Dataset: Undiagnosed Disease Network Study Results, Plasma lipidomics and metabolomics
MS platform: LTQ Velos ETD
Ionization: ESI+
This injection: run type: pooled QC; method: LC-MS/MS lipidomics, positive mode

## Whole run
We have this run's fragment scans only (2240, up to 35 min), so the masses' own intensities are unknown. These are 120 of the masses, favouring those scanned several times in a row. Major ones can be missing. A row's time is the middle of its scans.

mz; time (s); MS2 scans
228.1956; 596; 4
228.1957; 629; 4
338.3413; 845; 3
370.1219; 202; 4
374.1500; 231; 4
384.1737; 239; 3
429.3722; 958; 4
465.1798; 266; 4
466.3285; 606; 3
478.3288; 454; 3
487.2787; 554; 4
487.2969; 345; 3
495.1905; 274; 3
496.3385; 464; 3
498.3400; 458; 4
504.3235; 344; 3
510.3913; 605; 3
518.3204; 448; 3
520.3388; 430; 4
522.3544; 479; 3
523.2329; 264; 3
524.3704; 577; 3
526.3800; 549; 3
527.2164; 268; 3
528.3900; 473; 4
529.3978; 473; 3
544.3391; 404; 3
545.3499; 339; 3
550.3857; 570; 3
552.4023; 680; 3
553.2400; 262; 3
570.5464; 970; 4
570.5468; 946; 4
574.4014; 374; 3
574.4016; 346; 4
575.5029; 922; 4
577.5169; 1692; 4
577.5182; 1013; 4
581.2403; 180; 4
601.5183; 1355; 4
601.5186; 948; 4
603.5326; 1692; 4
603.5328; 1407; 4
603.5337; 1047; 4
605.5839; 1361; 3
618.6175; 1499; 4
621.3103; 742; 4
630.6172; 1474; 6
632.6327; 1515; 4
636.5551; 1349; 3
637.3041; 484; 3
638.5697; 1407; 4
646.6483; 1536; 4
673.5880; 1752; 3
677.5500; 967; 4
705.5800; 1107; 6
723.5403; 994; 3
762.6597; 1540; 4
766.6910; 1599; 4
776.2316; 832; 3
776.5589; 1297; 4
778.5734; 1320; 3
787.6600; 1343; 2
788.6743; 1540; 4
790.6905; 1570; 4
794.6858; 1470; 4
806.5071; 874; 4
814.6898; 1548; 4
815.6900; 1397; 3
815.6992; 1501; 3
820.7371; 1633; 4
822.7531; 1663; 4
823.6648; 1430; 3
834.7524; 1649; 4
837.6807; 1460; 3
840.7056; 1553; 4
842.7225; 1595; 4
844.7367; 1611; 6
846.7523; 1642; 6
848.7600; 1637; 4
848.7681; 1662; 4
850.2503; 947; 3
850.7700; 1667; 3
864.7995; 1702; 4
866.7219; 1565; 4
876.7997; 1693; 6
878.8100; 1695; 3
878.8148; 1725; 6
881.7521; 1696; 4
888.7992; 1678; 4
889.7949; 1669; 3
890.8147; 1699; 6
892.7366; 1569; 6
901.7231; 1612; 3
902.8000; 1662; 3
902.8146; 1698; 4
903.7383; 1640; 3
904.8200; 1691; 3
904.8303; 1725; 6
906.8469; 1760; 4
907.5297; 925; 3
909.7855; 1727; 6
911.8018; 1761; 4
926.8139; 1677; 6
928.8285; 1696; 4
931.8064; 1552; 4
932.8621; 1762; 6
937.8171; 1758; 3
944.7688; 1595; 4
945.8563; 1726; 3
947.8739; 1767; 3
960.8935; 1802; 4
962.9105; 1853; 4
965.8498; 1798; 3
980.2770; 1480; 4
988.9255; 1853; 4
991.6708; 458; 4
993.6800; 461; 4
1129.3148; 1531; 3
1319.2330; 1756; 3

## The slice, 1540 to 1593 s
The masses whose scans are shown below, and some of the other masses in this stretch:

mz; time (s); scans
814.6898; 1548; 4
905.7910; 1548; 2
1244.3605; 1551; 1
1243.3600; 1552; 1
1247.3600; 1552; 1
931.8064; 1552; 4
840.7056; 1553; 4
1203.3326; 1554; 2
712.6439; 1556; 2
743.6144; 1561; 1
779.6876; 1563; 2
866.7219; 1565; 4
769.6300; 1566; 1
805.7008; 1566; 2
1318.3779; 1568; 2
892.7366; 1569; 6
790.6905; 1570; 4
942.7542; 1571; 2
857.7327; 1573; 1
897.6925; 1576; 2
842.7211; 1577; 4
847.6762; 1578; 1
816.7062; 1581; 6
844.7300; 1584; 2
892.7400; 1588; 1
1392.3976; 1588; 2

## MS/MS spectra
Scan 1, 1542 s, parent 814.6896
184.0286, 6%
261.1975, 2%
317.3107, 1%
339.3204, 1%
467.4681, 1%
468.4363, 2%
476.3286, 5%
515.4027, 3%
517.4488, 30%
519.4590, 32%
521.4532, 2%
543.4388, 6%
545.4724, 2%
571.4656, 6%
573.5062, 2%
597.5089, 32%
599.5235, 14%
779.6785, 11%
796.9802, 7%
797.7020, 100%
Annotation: Fragment formulas: 599.5235 C36H71O6+, 597.5089 C36H69O6+, 543.4388 C35H59O4+. Ion formula probably C51H92NO6+.

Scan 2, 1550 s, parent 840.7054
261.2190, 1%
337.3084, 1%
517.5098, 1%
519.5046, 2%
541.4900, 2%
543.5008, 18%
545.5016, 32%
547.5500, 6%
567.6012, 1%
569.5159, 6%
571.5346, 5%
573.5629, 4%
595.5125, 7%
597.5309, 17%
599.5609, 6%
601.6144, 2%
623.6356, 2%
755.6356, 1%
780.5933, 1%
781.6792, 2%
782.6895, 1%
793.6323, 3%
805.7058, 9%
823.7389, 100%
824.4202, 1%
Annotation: Ion formula probably C53H94NO6+. Much of the strong signal is not assigned to this ion.

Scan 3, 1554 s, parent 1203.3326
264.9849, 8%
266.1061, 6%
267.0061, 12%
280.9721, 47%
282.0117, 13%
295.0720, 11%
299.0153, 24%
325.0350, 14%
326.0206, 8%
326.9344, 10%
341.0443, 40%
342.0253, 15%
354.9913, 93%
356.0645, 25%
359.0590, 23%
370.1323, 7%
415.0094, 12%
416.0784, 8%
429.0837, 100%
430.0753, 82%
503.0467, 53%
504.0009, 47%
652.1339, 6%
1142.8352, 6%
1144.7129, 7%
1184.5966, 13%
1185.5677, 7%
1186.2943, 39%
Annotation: Likely siloxane background ion. This scan alone may not settle the call.

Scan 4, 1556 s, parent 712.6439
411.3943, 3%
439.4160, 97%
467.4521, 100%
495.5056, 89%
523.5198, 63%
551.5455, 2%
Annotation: Ion formula probably C43H86NO6+.

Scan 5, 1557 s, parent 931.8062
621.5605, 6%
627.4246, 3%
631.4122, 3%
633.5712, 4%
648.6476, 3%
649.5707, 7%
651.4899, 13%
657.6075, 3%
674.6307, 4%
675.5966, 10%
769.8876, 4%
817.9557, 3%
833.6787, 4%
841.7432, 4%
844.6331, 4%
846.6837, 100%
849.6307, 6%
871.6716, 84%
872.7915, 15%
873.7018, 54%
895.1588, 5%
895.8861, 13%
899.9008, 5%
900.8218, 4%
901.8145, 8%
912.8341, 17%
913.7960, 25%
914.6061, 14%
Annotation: Ion formula probably C57H107N2O7+. This ion alone may not settle the call.

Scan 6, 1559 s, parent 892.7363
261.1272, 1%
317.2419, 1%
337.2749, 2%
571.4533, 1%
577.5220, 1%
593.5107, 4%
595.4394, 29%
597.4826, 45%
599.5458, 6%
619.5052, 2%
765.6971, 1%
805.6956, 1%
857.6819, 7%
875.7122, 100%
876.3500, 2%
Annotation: C57H98NO6+; most likely C57H94O6 as [M+NH4]+. No structure assigned.

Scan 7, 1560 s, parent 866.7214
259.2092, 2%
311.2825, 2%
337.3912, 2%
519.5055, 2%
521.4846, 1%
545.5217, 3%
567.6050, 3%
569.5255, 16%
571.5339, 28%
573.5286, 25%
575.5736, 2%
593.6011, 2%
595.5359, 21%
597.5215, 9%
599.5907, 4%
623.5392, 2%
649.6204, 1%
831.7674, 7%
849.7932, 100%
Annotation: Ion formula probably C55H96NO6+. Much of the strong signal is not assigned to this ion.

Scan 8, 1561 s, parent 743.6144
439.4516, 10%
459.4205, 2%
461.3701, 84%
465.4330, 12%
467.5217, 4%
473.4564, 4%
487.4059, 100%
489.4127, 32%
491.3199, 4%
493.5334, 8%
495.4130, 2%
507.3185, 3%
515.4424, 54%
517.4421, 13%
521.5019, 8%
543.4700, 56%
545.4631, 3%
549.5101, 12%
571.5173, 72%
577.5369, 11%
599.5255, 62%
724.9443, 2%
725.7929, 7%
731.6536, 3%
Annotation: Ion formula probably C45H84NaO6+. This scan alone may not settle the call.

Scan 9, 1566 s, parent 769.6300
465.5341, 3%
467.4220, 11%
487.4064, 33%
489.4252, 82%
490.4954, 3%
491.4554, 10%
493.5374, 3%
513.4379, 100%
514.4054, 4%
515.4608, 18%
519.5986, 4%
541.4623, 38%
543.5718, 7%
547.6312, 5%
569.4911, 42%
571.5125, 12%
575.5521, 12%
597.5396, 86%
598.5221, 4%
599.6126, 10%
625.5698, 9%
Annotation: Ion formula C47H86NaO6+; adduct and structure open. This scan alone may not settle the call.

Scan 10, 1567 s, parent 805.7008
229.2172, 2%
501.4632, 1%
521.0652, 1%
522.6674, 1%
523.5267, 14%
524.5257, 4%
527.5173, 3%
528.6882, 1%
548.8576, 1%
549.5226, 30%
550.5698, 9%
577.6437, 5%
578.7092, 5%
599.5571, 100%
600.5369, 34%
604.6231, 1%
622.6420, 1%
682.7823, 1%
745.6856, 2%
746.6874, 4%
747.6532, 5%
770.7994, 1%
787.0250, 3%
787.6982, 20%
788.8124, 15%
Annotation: Ion formula probably C49H93N2O6+. This ion alone may not settle the call.

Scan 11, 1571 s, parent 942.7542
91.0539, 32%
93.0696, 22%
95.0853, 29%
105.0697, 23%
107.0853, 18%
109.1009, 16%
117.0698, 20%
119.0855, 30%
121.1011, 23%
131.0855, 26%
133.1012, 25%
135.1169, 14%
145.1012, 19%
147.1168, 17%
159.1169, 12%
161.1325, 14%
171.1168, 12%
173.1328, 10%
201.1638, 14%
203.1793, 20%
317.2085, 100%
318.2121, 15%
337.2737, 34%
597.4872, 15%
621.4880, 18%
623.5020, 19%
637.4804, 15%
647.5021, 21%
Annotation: Peaks explained: 337.2737 C21H37O3+, 133.1012 C10H13+, 131.0855 C10H11+, 119.0855 C9H11+, 95.0853 C7H11+, 91.0539 C7H7+. triacylglycerol; TG 58:11; C61H96O6; [M+NH4]+. Only the total of carbons and double bonds is known.

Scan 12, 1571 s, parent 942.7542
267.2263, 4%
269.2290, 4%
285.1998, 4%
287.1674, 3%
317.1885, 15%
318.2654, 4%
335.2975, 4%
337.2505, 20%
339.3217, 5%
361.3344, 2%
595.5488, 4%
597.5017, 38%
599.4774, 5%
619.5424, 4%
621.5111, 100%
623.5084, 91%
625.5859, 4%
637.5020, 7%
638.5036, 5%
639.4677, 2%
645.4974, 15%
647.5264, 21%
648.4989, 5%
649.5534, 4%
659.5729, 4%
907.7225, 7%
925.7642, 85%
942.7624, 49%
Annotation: Assigned product ions: 597.5017 C43H65O+, 317.1885 C23H25O+. Ion formula probably C61H100NO6+.

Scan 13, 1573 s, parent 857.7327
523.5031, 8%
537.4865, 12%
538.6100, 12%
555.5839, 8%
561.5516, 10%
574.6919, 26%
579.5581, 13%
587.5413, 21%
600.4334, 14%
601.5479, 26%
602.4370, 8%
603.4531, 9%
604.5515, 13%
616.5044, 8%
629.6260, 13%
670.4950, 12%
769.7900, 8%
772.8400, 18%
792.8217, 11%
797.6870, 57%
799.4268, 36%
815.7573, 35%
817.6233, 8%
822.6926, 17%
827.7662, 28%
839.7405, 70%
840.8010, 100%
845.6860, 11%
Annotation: Ion formula probably C53H97N2O6+. This ion alone may not settle the call.

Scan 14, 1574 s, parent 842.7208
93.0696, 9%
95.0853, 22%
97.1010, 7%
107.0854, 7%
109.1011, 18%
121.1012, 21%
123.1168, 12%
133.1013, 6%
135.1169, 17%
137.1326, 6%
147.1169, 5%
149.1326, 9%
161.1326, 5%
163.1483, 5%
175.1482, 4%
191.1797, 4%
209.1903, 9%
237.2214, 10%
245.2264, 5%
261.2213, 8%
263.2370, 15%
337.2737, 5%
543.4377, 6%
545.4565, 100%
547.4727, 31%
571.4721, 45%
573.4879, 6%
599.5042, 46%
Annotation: Assigned ions: 599.5042 C39H67O4+, 571.4721 C37H63O4+, 547.4727 C35H63O4+, 545.4565 C35H61O4+. Lipid: TG 50:5 (C53H92O6, [M+NH4]+).

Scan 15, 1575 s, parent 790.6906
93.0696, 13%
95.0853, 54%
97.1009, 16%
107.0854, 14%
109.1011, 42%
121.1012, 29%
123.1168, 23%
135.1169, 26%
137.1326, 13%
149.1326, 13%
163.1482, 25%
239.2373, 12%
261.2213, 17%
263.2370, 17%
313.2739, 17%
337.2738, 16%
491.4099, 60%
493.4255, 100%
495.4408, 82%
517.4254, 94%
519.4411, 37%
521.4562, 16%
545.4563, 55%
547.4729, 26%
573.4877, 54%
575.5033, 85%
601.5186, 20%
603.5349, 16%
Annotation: triacylglycerol; TG 46:3; C49H88O6; [M+NH4]+.

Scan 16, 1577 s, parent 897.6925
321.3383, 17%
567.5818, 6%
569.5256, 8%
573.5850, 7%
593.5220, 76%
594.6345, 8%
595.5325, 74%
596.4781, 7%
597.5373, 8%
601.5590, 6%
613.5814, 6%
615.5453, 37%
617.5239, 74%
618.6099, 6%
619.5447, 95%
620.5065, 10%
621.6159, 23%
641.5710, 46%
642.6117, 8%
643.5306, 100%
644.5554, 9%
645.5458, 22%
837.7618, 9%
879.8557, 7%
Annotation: C57H94NaO6+; most likely C57H94O6 as [M+Na]+. No structure assigned. This scan alone may not settle the call.

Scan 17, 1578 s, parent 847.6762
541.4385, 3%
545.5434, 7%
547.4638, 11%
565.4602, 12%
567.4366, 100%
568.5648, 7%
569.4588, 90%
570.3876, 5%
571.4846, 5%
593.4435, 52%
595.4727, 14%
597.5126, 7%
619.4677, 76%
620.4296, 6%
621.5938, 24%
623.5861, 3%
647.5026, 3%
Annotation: Comes out with scan 14, and the two masses fit one molecule, C53H92O6, as [M+NH4]+ there and [M+Na]+ here. That would make the ion C53H92NaO6+.

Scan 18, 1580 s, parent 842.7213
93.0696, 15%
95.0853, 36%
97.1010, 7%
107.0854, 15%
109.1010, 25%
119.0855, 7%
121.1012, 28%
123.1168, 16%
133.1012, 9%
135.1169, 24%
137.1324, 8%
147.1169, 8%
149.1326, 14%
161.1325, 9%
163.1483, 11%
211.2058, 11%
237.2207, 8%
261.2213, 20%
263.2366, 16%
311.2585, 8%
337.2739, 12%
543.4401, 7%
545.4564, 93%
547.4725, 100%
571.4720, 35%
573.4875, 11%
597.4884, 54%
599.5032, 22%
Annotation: Assigned ions: 597.4884 C39H65O4+, 547.4725 C35H63O4+, 545.4564 C35H61O4+. [M+NH4]+ of TG 50:5, C53H92O6 (rule-based lipid annotation).

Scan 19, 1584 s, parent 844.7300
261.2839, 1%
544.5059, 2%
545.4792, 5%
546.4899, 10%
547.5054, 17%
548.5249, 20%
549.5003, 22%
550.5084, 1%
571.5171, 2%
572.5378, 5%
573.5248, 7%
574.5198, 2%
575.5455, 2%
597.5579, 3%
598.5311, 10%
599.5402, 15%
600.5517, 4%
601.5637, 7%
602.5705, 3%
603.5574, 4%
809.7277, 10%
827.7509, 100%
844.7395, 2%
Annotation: Ion formula probably C53H96NO6+. The selected precursor is its M+2 isotope peak.

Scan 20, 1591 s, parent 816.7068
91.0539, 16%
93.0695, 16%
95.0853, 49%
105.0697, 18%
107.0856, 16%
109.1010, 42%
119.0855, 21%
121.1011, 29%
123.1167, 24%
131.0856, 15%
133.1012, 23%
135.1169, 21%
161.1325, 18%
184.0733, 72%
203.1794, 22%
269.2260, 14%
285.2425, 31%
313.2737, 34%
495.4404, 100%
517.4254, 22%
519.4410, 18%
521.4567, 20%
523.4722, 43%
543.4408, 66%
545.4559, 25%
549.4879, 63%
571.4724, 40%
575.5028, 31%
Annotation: Peaks explained: 549.4879 C35H65O4+, 543.4408 C35H59O4+, 523.4722 C33H63O4+, 495.4404 C31H59O4+, 109.1010 C8H13+, 95.0853 C7H11+. [M+NH4]+ of TG 48:4, C51H90O6 (rule-based lipid annotation). Sum composition; the individual chains are not resolved.

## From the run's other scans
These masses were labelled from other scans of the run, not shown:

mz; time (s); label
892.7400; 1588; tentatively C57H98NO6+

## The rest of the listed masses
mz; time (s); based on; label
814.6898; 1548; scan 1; tentatively C51H92NO6+
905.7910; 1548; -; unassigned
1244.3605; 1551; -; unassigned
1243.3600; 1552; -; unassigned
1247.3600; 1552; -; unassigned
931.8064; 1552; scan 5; tentatively C57H107N2O7+
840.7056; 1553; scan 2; tentatively C53H94NO6+ (the spectrum may be mixed)
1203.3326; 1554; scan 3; probably a siloxane background ion
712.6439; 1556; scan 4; tentatively C43H86NO6+
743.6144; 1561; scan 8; tentatively C45H84NaO6+
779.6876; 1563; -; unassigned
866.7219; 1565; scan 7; tentatively C55H96NO6+ (the spectrum may be mixed)
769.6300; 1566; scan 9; probably C47H86NaO6+
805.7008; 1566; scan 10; tentatively C49H93N2O6+
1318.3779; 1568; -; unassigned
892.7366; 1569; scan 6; probably C57H94O6 [M+NH4]+
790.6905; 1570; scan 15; TG 46:3, C49H88O6 [M+NH4]+
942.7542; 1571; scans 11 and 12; TG 58:11, C61H96O6 [M+NH4]+
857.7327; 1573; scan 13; tentatively C53H97N2O6+
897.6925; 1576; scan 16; probably C57H94O6 [M+Na]+
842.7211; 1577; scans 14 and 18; TG 50:5, C53H92O6 [M+NH4]+
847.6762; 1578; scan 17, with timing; probably [M+Na]+ of the molecule that gives 842.7211 (TG 50:5)
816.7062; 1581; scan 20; TG 48:4, C51H90O6 [M+NH4]+
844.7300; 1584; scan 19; perhaps an isotope peak of C53H96NO6+
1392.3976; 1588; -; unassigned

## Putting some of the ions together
- At 1577 s, 2 masses probably come from one molecule, TG 50:5 (C53H92O6): 842.7211 [M+NH4]+ and 847.6762 [M+Na]+.